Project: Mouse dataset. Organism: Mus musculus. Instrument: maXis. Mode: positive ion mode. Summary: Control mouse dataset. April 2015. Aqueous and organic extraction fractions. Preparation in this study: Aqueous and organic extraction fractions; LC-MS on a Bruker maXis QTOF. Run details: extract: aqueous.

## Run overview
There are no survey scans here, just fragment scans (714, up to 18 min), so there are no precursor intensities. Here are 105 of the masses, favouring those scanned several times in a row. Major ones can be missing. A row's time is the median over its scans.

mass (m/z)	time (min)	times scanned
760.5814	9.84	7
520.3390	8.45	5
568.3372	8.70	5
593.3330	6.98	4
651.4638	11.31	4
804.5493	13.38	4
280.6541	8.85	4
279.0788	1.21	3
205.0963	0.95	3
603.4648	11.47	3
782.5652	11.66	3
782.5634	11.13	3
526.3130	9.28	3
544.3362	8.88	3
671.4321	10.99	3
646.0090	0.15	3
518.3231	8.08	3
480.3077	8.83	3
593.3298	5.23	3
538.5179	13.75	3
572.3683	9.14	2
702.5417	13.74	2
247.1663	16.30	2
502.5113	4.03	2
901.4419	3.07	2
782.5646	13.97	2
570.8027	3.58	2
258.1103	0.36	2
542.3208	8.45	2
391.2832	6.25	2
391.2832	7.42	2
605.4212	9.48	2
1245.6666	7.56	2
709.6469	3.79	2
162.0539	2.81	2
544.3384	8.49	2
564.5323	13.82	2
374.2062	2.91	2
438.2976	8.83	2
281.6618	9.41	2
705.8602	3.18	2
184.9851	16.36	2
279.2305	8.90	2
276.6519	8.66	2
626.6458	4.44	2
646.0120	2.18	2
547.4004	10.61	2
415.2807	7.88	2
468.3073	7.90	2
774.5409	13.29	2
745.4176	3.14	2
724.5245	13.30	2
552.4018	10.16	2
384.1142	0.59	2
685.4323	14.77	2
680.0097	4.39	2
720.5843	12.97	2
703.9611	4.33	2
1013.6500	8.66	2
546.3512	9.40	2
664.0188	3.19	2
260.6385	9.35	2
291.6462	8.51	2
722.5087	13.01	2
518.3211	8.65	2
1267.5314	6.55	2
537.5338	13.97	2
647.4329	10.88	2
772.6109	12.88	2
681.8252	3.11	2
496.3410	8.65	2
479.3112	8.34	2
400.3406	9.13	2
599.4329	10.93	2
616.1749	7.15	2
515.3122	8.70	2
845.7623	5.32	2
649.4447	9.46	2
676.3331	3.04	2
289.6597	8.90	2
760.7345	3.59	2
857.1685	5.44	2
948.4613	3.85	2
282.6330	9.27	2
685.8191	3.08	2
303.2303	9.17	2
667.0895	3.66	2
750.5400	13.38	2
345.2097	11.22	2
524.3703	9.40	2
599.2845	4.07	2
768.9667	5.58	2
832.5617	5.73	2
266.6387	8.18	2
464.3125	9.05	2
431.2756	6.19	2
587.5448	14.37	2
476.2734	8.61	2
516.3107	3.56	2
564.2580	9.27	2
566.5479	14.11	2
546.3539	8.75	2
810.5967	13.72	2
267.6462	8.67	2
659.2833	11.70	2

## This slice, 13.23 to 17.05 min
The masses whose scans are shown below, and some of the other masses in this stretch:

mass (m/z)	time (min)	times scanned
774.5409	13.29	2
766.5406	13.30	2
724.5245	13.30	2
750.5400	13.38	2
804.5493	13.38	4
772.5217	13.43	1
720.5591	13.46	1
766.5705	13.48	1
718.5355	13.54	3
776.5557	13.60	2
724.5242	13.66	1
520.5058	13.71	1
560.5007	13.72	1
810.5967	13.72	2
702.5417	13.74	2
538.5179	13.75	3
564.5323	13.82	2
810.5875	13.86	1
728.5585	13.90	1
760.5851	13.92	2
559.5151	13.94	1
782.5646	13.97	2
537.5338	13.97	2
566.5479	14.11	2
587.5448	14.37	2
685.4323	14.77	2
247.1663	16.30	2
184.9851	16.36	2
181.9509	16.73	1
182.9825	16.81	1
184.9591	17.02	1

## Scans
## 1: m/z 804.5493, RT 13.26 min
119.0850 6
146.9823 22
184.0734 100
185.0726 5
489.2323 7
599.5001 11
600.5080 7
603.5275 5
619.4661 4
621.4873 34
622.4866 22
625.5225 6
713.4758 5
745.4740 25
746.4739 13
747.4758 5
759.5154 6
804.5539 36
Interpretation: Composition C44H80NNaO8P+; not identified further. (p = 0.98). Likely class: Glycerophospholipids.
Peak formulas, by exact mass: 119.0850 = C9H11+; 603.5275 = C37H72NaO4+; 621.4873 = C41H65O4+; 745.4740 = C41H71NaO8P+ (loss of C3H9N); 804.5539 = precursor

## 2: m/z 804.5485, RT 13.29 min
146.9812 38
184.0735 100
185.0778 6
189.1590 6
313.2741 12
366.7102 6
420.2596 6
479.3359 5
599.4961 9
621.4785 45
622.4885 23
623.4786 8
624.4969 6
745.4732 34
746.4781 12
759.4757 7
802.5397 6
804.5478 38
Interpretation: Composition C44H80NNaO8P+; not identified further. (p = 0.98). Likely class: Glycerophospholipids.
Peak formulas, by exact mass: 146.9812 = C2H5NaO4P+; 184.0735 = C5H15NO4P+; 599.4961 = C37H68NaO4+; 622.4885 = C35H70NNaO4P+; 624.4969 = C40H66NO4+; 745.4732 = C41H71NaO8P+ (loss of C3H9N); 804.5478 = precursor

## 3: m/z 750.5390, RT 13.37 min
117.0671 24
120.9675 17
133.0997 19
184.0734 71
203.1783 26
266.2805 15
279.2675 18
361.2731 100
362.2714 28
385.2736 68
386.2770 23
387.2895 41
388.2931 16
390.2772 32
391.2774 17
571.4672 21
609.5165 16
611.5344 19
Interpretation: Composition C43H77NO7P+; not identified further. (p = 0.99). Likely class: Glycerophospholipids.
Peak formulas, by exact mass: 120.9675 = C2H2O4P+; 133.0997 = C10H13+; 184.0734 = C5H15NO4P+; 203.1783 = C15H23+; 279.2675 = C19H35O+; 361.2731 = C23H37O3+; 385.2736 = C25H37O3+; 390.2772 = C27H36NO+; 571.4672 = C37H63O4+; 611.5344 = C41H71O3+

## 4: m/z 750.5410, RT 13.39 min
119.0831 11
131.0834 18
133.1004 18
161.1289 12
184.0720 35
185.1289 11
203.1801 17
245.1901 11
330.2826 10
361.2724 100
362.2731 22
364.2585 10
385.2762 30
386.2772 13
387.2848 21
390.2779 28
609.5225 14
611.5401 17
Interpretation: Composition C43H77NO7P+; not identified further. (p = 1.00). Likely class: Glycerophospholipids.
Peak formulas, by exact mass: 133.1004 = C10H13+; 184.0720 = C5H15NO4P+; 245.1901 = C17H25O+; 361.2724 = C23H37O3+; 364.2585 = C18H39NO4P+; 385.2762 = C28H35N+•; 390.2779 = C27H36NO+; 609.5225 = C41H69O3+; 611.5401 = C41H71O3+

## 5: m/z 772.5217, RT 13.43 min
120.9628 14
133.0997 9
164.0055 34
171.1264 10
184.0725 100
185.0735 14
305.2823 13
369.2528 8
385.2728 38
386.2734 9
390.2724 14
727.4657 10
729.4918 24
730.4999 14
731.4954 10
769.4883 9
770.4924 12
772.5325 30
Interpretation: Composition C43H76NNaO7P+; not identified further. (p = 0.96). Likely class: Glycerophospholipids. This ion alone may not settle the call.
Peak formulas, by exact mass: 133.0997 = C10H13+; 305.2823 = C21H37O+; 385.2728 = C25H37O3+; 390.2724 = C18H42NNaO4P+; 727.4657 = C41H69NaO7P+ (loss of C2H7N)

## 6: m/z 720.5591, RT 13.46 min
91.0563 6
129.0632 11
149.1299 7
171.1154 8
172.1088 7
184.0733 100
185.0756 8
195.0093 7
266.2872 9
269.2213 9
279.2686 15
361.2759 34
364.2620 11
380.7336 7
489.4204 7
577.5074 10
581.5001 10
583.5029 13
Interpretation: Fragments with one fitting formula: 171.1154 C13H15+.

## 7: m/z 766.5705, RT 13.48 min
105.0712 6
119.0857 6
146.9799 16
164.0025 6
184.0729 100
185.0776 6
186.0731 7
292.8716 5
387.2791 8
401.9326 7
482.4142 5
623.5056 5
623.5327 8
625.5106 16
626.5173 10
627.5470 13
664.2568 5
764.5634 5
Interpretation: Composition C44H81NO7P+; not identified further. (p = 0.96). Likely class: Glycerophospholipids.
Peak formulas, by exact mass: 119.0857 = C9H11+; 184.0729 = C5H15NO4P+; 623.5327 = C35H76O6P+

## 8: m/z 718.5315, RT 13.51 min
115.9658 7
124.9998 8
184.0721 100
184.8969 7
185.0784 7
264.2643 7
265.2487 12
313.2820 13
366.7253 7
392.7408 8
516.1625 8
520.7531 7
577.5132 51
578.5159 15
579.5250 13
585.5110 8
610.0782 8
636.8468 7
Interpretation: Best ion formula, uncertain: C39H77NO8P+. A better scan would help confirm this. (p = 0.79).
Peak formulas, by exact mass: 124.9998 = C2H6O4P+; 184.0721 = C5H15NO4P+; 577.5132 = C37H69O4+

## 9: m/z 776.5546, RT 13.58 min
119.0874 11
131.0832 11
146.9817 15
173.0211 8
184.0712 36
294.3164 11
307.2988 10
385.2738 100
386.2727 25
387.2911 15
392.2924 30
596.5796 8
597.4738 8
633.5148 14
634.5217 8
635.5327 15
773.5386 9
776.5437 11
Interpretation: Composition C45H79NO7P+; not identified further. (p = 0.98). Likely class: Glycerophospholipids.
Peak formulas, by exact mass: 173.0211 = C3H10O6P+; 307.2988 = C21H39O+; 387.2911 = C28H37N+•

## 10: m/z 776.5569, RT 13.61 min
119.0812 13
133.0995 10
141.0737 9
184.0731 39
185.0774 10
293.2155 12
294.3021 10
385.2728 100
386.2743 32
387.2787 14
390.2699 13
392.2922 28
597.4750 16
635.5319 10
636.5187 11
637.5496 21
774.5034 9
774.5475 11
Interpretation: Composition C45H79NO7P+; not identified further. (p = 0.99). Likely class: Glycerophospholipids.
Peak formulas, by exact mass: 133.0995 = C10H13+; 184.0731 = C5H15NO4P+; 385.2728 = C25H37O3+; 637.5496 = C43H73O3+

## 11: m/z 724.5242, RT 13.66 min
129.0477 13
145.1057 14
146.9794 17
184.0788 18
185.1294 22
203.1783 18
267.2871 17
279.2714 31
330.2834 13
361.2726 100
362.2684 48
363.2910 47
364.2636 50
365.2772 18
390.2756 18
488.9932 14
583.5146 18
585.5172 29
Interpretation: Likely the lipid PE O-34:2 (C39H76NO7P, [M+Na]+). This ion alone may not settle the call. (p = 0.78).
Peak formulas, by exact mass: 203.1783 = C15H23+; 361.2726 = C23H37O3+; 362.2684 = C22H36NO3+; 363.2910 = C26H37N+•; 364.2636 = C25H34NO+; 583.5146 = C34H73NaO3P+; 585.5172 = C37H70NaO3+

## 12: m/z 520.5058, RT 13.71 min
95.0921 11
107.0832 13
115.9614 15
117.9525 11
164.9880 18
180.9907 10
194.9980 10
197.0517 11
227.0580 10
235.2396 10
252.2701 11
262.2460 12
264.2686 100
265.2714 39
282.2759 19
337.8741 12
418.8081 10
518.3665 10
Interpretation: [M+H-H2O]+ of Cer 18:1;O2/16:0, C34H67NO3 (rule-based lipid annotation).
Peak formulas, by exact mass: 235.2396 = C17H31+; 264.2686 = C18H34N+

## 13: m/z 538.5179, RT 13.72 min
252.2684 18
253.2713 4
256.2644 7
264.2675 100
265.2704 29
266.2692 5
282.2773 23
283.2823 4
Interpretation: Comes out with scan 12, and the two masses fit one molecule, C34H67NO3, as [M+H-H2O]+ there and [M+H]+ here. [M+H]+ of Cer 18:1;O2/16:0, C34H67NO3 (rule-based lipid annotation).
Peak formulas, by exact mass: 252.2684 = C17H34N+; 264.2675 = C18H34N+; 282.2773 = C18H36NO+

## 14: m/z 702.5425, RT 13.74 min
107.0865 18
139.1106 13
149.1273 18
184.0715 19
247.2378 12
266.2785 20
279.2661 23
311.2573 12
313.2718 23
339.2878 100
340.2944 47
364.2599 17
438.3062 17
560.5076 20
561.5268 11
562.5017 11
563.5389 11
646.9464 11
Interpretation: Elutes with scan 11, and together they fit one molecule, C39H76NO7P, as [M+Na]+ there and [M+H]+ here. The ion is then C39H77NO7P+.
Peak formulas, by exact mass: 139.1106 = C9H15O+; 184.0715 = C5H15NO4P+; 279.2661 = C19H35O+; 311.2573 = C19H35O3+; 313.2718 = C19H37O3+; 339.2878 = C21H39O3+; 563.5389 = C37H71O3+

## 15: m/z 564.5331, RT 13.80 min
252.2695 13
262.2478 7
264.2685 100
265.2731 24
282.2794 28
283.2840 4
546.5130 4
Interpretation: [M+H]+ of Cer 18:1;O2/18:1, C36H69NO3 (rule-based lipid annotation). Double-bond positions are not determined.
Peak formulas, by exact mass: 264.2685 = C18H34N+

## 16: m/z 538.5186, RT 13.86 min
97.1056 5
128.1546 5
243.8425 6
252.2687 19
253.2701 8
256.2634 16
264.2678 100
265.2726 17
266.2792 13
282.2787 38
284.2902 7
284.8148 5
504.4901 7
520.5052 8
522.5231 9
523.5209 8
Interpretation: Comes out with scan 12, and together they fit one molecule, C34H67NO3, as [M+H-H2O]+ there and [M+H]+ here. The fragments point to ceramide: Cer 18:1;O2/16:0, C34H67NO3, [M+H]+.
Peak formulas, by exact mass: 252.2687 = C17H34N+; 256.2634 = C16H34NO+; 264.2678 = C18H34N+; 282.2787 = C18H36NO+; 520.5052 = C34H66NO2+ (loss of H2O)

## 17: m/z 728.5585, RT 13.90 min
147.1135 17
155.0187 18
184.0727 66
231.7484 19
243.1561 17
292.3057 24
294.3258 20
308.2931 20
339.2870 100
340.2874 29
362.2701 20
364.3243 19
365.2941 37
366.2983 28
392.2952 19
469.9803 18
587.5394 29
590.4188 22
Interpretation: Best ion formula, uncertain: C41H79NO7P+. (p = 0.79). Likely class: Glycerophospholipids.
Peak formulas, by exact mass: 184.0727 = C5H15NO4P+; 308.2931 = C20H38NO+; 339.2870 = C21H39O3+; 366.2983 = C22H40NO3+; 587.5394 = C39H71O3+

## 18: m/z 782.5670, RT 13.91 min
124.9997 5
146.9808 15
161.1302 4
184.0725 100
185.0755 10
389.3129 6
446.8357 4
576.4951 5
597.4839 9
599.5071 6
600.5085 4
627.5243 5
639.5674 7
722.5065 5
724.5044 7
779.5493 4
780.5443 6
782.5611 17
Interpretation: Composition C42H82NNaO8P+; not identified further. (p = 0.96). Likely class: Glycerophospholipids. This ion alone may not settle the call.
Peak formulas, by exact mass: 146.9808 = C2H5NaO4P+; 639.5674 = C41H76NaO3+; 722.5065 = C39H74NNaO7P+ (loss of C3H8O); 782.5611 = precursor

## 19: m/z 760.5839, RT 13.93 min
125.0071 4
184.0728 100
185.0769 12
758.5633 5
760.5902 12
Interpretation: Lipid: PC 34:1 (C42H82NO8P, [M+H]+). Only the total of carbons and double bonds is known.
Peak formulas, by exact mass: 184.0728 = C5H15NO4P+; 760.5902 = precursor

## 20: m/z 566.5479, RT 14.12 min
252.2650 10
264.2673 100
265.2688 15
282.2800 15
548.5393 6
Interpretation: The fragments point to ceramide: Cer 18:1;O2/18:0, C36H71NO3, [M+H]+.
Peak formulas, by exact mass: 264.2673 = C18H34N+; 548.5393 = C36H70NO2+ (loss of H2O)

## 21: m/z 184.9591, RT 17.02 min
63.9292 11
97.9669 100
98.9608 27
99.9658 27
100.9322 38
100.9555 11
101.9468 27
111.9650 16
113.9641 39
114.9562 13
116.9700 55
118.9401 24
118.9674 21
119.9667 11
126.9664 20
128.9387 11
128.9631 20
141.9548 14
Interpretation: Likely inorganic or metal-containing ion. (p = 0.65)

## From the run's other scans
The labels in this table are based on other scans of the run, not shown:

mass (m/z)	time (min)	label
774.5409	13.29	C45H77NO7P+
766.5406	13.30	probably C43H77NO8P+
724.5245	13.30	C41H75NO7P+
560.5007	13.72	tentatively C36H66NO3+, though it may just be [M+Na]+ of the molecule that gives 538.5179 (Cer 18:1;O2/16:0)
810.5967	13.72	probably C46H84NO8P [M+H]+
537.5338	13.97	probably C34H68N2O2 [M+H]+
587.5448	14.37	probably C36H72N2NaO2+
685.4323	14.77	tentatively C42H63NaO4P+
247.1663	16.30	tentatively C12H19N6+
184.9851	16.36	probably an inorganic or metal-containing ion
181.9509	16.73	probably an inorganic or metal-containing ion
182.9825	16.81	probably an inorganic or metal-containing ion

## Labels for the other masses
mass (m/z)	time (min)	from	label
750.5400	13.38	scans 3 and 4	C43H77NO7P+
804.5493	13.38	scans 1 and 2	C44H80NNaO8P+
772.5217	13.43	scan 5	probably C43H76NNaO7P+
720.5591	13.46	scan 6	not assigned
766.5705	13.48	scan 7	C44H81NO7P+
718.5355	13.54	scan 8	tentatively C39H77NO8P+
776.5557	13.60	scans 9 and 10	C45H79NO7P+
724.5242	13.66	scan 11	likely PE O-34:2, C39H76NO7P [M+Na]+
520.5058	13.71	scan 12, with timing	probably [M+H-H2O]+ of the molecule that gives 538.5179 (Cer 18:1;O2/16:0)
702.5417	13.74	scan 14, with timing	probably [M+H]+ of the molecule that gives 724.5242 (likely PE O-34:2)
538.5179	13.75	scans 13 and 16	Cer 18:1;O2/16:0, C34H67NO3 [M+H]+
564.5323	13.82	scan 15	Cer 18:1;O2/18:1, C36H69NO3 [M+H]+
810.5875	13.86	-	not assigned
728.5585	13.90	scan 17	tentatively C41H79NO7P+
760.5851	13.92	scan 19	PC 34:1, C42H82NO8P [M+H]+
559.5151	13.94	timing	probably [M+Na]+ of the molecule that gives 537.5338 (C34H68N2O2)
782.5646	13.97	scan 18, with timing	probably [M+Na]+ of the molecule that gives 760.5851 (PC 34:1)
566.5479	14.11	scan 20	Cer 18:1;O2/18:0, C36H71NO3 [M+H]+
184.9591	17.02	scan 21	probably an inorganic or metal-containing ion

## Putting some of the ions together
- At 13.66 min, 2 masses probably come from one molecule, likely PE O-34:2 (C39H76NO7P): 724.5242 [M+Na]+ and 702.5417 [M+H]+.
- At 13.75 min, 2 masses probably come from one molecule, Cer 18:1;O2/16:0 (C34H67NO3): 538.5179 [M+H]+ and 520.5058 [M+H-H2O]+.
- At 13.92 min, 2 masses probably come from one molecule, PC 34:1 (C42H82NO8P): 760.5851 [M+H]+ and 782.5646 [M+Na]+.
- At 13.97 min, 2 masses probably come from one molecule, C34H68N2O2: 537.5338 [M+H]+ and 559.5151 [M+Na]+.